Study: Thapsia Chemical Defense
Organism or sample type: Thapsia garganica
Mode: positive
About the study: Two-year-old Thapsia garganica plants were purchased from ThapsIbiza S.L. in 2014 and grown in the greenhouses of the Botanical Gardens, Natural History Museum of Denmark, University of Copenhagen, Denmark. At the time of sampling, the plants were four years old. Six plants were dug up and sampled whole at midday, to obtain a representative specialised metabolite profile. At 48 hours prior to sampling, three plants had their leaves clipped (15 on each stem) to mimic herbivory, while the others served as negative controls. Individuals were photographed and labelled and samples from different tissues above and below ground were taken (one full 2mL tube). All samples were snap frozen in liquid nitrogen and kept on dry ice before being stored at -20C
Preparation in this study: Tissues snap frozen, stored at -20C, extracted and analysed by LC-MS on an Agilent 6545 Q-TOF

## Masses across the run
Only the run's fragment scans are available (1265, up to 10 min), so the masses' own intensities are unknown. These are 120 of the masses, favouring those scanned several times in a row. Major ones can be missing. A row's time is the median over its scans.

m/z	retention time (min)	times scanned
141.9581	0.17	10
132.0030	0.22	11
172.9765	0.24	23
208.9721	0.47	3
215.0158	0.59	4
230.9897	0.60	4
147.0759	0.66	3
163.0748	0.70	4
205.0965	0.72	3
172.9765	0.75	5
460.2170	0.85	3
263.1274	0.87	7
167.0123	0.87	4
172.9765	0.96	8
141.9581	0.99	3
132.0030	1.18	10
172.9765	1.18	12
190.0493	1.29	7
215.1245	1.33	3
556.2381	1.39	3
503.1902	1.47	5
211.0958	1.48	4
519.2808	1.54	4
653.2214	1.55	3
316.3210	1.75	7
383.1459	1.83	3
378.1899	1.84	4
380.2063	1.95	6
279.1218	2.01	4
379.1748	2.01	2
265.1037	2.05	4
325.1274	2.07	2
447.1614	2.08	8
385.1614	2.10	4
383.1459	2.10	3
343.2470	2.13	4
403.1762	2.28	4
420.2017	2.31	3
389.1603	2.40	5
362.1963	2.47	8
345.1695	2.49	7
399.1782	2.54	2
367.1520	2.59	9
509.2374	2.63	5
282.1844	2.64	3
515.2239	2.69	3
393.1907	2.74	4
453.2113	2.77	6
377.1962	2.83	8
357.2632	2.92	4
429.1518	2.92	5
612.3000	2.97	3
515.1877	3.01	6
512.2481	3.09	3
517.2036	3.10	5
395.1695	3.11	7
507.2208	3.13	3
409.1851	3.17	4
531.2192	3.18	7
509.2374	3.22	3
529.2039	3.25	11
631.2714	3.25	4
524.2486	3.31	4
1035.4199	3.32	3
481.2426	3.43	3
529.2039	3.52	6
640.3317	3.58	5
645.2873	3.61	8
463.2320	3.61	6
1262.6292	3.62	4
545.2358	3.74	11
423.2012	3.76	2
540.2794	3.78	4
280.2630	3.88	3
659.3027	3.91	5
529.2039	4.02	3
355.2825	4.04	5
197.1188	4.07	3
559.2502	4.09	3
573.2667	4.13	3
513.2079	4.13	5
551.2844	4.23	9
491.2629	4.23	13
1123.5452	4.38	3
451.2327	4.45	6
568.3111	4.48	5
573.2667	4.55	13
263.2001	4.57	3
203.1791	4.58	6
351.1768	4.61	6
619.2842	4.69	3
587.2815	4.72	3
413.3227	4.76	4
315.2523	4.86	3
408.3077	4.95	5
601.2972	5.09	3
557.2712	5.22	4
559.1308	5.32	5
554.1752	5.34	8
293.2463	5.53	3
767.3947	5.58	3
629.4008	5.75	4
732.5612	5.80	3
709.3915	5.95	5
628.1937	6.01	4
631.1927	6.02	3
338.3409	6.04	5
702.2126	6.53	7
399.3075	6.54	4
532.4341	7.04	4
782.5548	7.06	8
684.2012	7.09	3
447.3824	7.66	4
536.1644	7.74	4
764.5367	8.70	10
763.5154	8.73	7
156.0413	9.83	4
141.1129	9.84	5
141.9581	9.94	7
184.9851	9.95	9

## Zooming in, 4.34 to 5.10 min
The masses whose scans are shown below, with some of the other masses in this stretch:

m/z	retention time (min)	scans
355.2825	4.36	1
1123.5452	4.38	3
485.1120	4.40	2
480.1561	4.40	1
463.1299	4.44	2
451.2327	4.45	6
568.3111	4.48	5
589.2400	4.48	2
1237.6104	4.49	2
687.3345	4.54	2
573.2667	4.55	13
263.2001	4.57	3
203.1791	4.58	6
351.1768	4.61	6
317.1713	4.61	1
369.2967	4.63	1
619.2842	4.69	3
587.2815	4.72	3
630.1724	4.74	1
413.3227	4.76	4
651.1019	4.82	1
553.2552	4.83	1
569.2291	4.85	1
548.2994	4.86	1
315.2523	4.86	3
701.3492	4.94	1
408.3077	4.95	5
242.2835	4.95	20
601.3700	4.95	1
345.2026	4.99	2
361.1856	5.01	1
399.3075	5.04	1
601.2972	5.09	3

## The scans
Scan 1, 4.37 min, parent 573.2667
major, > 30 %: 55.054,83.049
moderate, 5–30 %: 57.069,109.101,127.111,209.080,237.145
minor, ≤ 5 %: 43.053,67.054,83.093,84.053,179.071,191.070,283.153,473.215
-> Likely Neohelmanthicin B, CC=C(C)C(=O)OC(c1cc(OC)c2c(c1)OCO2)C(C)OC(=O)C(C)(O)C(C)OC(=O)CCCCCCC (C29H42O10, [M+Na]+). (p = 0.77).
Peak assignments: 237.145 = C12H22NaO3+ | 209.080 = C11H13O4+ | 127.111 = C8H15O+ | 109.101 = C8H13+ | 83.049 = C5H7O+ | 67.054 = C5H7+ | 57.069 = C4H9+ | 55.054 = C4H7+
Chance of each structure for C29H42O10 [M+Na]+: 0.77 Neohelmanthicin B, CC=C(C)C(=O)OC(c1cc(OC)c2c(c1)OCO2)C(C)OC(=O)C(C)(O)C(C)OC(=O)CCCCCCC | 0.23 other

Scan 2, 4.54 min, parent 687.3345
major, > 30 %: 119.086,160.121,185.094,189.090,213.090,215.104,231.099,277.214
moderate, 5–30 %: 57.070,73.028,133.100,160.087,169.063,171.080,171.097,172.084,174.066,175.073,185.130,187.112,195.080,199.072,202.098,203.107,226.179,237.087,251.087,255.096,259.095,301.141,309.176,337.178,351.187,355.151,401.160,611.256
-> Tentative composition C35H52NaO12+. This scan alone may not settle the call. (p = 0.79).
Peak assignments: 401.160 = C22H25O7+ | 255.096 = C14H16NaO3+ | 251.087 = C11H16NaO5+ | 237.087 = C14H14NaO2+ | 213.090 = C14H13O2+ | 203.107 = C13H15O2+ | 202.098 = C13H14O2+• | 199.072 = C11H12NaO2+ | 195.080 = C14H11O+ | 189.090 = C12H13O2+ | 187.112 = C13H15O+ | 174.066 = C11H10O2+• | 171.080 = C12H11O+ | 169.063 = C10H10NaO+ | 160.087 = C11H12O+• | 133.100 = C10H13+ | 119.086 = C9H11+ | 73.028 = C3H5O2+ | 57.070 = C4H9+

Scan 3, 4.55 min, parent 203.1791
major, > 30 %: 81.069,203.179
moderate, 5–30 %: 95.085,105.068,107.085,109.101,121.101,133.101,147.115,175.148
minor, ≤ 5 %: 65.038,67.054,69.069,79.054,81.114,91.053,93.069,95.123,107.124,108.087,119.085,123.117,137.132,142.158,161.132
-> Ion formula C15H23+; adduct and structure open. (p = 1.00).
Peak assignments: 203.179 = precursor | 175.148 = C13H19+ | 161.132 = C12H17+ | 147.115 = C11H15+ | 137.132 = C10H17+ | 133.101 = C10H13+ | 123.117 = C9H15+ | 121.101 = C9H13+ | 119.085 = C9H11+ | 109.101 = C8H13+ | 107.085 = C8H11+ | 105.068 = C8H9+ | 95.085 = C7H11+ | 93.069 = C7H9+ | 81.069 = C6H9+ | 69.069 = C5H9+ | 67.054 = C5H7+ | 65.038 = C5H5+

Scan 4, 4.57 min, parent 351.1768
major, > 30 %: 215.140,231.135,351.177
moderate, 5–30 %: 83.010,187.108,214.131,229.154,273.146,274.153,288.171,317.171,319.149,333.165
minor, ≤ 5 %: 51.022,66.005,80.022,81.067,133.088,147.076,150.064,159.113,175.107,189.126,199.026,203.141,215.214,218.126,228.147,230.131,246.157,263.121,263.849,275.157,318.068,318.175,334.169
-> C17H28NaO6+; most likely C17H28O6 as [M+Na]+. No structure assigned. (p = 0.74).
Peak assignments: 351.177 = precursor | 333.165 = C17H26NaO5+ | 319.149 = C16H24NaO5+ | 231.135 = C13H20NaO2+ | 229.154 = C14H22NaO+ | 215.140 = C13H20NaO+ | 214.131 = C13H19NaO+• | 187.108 = C11H16NaO+ | 83.010 = C2H4NaO2+

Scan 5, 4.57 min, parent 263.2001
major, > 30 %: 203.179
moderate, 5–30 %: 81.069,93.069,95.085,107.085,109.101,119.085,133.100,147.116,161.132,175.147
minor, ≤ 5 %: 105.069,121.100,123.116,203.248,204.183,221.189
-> Ion formula C17H27O2+; adduct and structure open. (p = 1.00). Class: Prenol lipids.
Peak assignments: 203.179 = C15H23+ | 175.147 = C13H19+ | 161.132 = C12H17+ | 147.116 = C11H15+ | 133.100 = C10H13+ | 119.085 = C9H11+ | 109.101 = C8H13+ | 107.085 = C8H11+ | 105.069 = C8H9+ | 95.085 = C7H11+ | 93.069 = C7H9+ | 81.069 = C6H9+

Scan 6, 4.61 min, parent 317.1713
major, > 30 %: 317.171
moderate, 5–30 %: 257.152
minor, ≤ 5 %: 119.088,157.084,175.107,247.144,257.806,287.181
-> Tentative composition C17H26NaO4+. (p = 0.87).
Peak assignments: 317.171 = precursor | 157.084 = C8H13O3+
Chance of each structure for C17H26O4 [M+Na]+: 0.11 C=CC(C)(O)CCC1=C(C)C(=O)CC(OC(C)=O)C1(C)C | 0.04 desacetylplectranthone, CC(=O)OC1C(C(C)C)CCC2(CO)CC(=O)C=C(C)C12 | 0.85 other

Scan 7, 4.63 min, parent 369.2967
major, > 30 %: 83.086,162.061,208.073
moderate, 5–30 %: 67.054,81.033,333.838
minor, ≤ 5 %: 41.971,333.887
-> Fragments with one fitting formula: 83.086 C6H11+, 67.054 C5H7+.

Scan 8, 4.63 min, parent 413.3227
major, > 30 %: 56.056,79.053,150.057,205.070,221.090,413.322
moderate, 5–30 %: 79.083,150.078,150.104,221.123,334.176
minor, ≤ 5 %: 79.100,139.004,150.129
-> Tentative composition C22H46NaO5+. This scan alone may not settle the call. Some main peaks are unassigned, so the spectrum may be mixed.

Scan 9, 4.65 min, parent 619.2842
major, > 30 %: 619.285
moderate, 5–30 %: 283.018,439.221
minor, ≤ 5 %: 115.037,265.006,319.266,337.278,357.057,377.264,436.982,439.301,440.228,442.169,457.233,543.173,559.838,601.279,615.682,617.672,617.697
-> C27H49NaO12P+; most likely C27H49O12P as [M+Na]+. No structure assigned. (p = 0.93). Class: Glycerophospholipids.
Peak assignments: 619.285 = precursor | 439.221 = C21H37NaO6P+ | 357.057 = C11H18O11P+ | 265.006 = C6H11NaO8P+ | 115.037 = C3H8NaO3+

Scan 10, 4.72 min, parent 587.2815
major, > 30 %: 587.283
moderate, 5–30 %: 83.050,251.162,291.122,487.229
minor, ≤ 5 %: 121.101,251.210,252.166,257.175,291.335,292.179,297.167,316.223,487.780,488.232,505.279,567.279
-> C30H44NaO10+; most likely C30H44O10 as [M+Na]+. No structure assigned. (p = 0.95). Class: Benzodioxoles.
Peak assignments: 587.283 = precursor | 291.122 = C16H19O5+ | 257.175 = C14H25O4+ | 121.101 = C9H13+ | 83.050 = C5H7O+

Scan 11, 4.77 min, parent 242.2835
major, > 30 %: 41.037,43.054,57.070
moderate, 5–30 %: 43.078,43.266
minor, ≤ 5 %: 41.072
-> Ion formula C16H36N+; adduct and structure open. (p = 1.00). Class: Organonitrogen compounds.
Peak assignments: 57.070 = C4H9+ | 43.054 = C3H7+ | 41.037 = C3H5+

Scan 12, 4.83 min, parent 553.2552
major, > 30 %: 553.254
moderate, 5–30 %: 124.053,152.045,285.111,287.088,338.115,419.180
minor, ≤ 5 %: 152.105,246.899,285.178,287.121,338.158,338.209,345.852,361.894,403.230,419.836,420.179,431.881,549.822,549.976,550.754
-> C33H38NaO6+; most likely C33H38O6 as [M+Na]+. No structure assigned. This ion alone may not settle the call. (p = 0.83).
Peak assignments: 553.254 = precursor | 419.180 = C24H28NaO5+ | 338.115 = C20H18O5+• | 285.111 = C17H17O4+ | 152.045 = C8H8O3+•

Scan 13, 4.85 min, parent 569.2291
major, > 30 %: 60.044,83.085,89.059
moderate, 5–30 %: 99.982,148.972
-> Elutes with scan 12, and the two masses fit one molecule, C33H38O6, as [M+Na]+ there and [M+K]+ here. The ion is then C33H38KO6+.
Peak assignments: 83.085 = C6H11+

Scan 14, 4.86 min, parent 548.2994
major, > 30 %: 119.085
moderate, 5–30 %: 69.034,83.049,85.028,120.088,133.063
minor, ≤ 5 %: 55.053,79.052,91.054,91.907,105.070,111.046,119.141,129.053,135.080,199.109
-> Appears at about the same time as scan 12, and together they fit one molecule, C33H38O6, as [M+Na]+ there and [M+NH4]+ here. The ion is then C33H42NO6+.
Peak assignments: 133.063 = C9H9O+ | 119.085 = C9H11+ | 85.028 = C4H5O2+ | 83.049 = C5H7O+ | 69.034 = C4H5O+

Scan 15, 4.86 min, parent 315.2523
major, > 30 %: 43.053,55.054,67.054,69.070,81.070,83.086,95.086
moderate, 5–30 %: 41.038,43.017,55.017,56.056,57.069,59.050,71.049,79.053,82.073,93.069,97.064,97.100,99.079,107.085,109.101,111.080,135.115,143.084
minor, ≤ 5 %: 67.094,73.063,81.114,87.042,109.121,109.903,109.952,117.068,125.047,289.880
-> C18H35O4+; most likely C18H34O4 as [M+H]+. No structure assigned. (p = 0.86). Class: Fatty Acyls.
Peak assignments: 143.084 = C11H11+ | 135.115 = C10H15+ | 111.080 = C7H11O+ | 109.101 = C8H13+ | 107.085 = C8H11+ | 97.100 = C7H13+ | 97.064 = C6H9O+ | 95.086 = C7H11+ | 93.069 = C7H9+ | 83.086 = C6H11+ | 81.070 = C6H9+ | 79.053 = C6H7+ | 73.063 = C4H9O+ | 71.049 = C4H7O+ | 69.070 = C5H9+ | 67.054 = C5H7+ | 59.050 = C3H7O+ | 57.069 = C4H9+ | 55.054 = C4H7+ | 55.017 = C3H3O+ | 43.053 = C3H7+ | 43.017 = C2H3O+ | 41.038 = C3H5+

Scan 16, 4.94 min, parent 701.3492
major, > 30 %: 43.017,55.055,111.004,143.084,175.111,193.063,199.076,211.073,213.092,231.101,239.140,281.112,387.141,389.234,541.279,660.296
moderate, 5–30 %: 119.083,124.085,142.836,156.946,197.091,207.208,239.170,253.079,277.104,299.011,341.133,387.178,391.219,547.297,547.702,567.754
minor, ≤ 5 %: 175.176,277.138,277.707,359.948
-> Tentative composition C36H54NaO12+. This scan alone may not settle the call. (p = 0.86).
Peak assignments: 547.297 = C32H44NaO6+ | 541.279 = C31H41O8+ | 281.112 = C16H18NaO3+ | 277.138 = C14H22NaO4+ | 239.140 = C15H20NaO+ | 231.101 = C14H15O3+ | 175.111 = C12H15O+ | 143.084 = C11H11+ | 111.004 = C3H4NaO3+ | 55.055 = C4H7+ | 43.017 = C2H3O+

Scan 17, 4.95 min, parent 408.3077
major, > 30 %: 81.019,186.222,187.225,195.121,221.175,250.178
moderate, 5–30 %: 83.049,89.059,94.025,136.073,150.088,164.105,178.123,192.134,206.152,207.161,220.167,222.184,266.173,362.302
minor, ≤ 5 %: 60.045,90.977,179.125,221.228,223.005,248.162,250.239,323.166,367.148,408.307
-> Formula candidates: C24H42NO4+, score 0.33. Fragments with one fitting formula: 89.059 C4H9O2+, 83.049 C5H7O+.

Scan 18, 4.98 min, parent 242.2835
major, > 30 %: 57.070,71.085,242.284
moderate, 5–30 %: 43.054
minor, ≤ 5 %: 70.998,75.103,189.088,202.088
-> Ion formula C16H36N+; adduct and structure open. (p = 1.00). Class: Organonitrogen compounds.
Peak assignments: 242.284 = precursor | 71.085 = C5H11+ | 57.070 = C4H9+ | 43.054 = C3H7+

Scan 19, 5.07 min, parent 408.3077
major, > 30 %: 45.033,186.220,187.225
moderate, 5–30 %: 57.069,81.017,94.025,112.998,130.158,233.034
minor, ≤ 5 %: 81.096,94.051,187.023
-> Fragments with one fitting formula: 130.158 C8H20N+, 57.069 C4H9+, 45.033 C2H5O+.

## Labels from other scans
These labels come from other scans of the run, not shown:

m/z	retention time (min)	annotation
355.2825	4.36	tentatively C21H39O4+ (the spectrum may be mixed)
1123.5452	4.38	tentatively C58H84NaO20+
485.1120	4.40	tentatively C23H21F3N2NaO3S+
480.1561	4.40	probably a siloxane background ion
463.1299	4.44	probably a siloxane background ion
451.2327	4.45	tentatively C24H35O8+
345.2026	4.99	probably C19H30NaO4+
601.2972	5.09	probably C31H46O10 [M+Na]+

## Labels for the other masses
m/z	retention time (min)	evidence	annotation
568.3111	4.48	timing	probably [M+NH4]+ of the molecule that gives 573.2667 (likely Neohelmanthicin B)
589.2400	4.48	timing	probably [M+K]+ of the molecule that gives 573.2667 (likely Neohelmanthicin B)
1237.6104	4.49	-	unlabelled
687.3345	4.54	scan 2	tentatively C35H52NaO12+
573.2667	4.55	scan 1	likely Neohelmanthicin B, C29H42O10 [M+Na]+
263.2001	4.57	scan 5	C17H27O2+
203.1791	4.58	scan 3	C15H23+
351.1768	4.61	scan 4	probably C17H28O6 [M+Na]+
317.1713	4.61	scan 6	tentatively C17H26NaO4+
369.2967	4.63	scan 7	unlabelled
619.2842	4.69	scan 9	probably C27H49O12P [M+Na]+
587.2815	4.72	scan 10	probably C30H44O10 [M+Na]+
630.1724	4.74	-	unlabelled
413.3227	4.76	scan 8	tentatively C22H46NaO5+ (the spectrum may be mixed)
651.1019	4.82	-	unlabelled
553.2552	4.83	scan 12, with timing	probably [M+Na]+ of the molecule that gives 548.2994 (C33H38O6)
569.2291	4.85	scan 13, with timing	probably [M+K]+ of the molecule that gives 548.2994 (C33H38O6)
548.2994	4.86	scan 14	probably C33H38O6 [M+NH4]+
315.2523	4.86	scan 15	probably C18H34O4 [M+H]+
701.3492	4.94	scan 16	tentatively C36H54NaO12+
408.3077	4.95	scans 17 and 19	unlabelled
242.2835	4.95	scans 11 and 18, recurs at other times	C16H36N+ (perhaps background, or a peak's tail)
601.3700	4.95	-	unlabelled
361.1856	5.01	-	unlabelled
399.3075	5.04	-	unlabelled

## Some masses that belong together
- At 4.55 min, 3 masses probably come from one molecule, likely Neohelmanthicin B (C29H42O10): 573.2667 [M+Na]+, 568.3111 [M+NH4]+ and 589.2400 [M+K]+.
- At 4.86 min, 3 masses probably come from one molecule, C33H38O6: 548.2994 [M+NH4]+, 553.2552 [M+Na]+ and 569.2291 [M+K]+.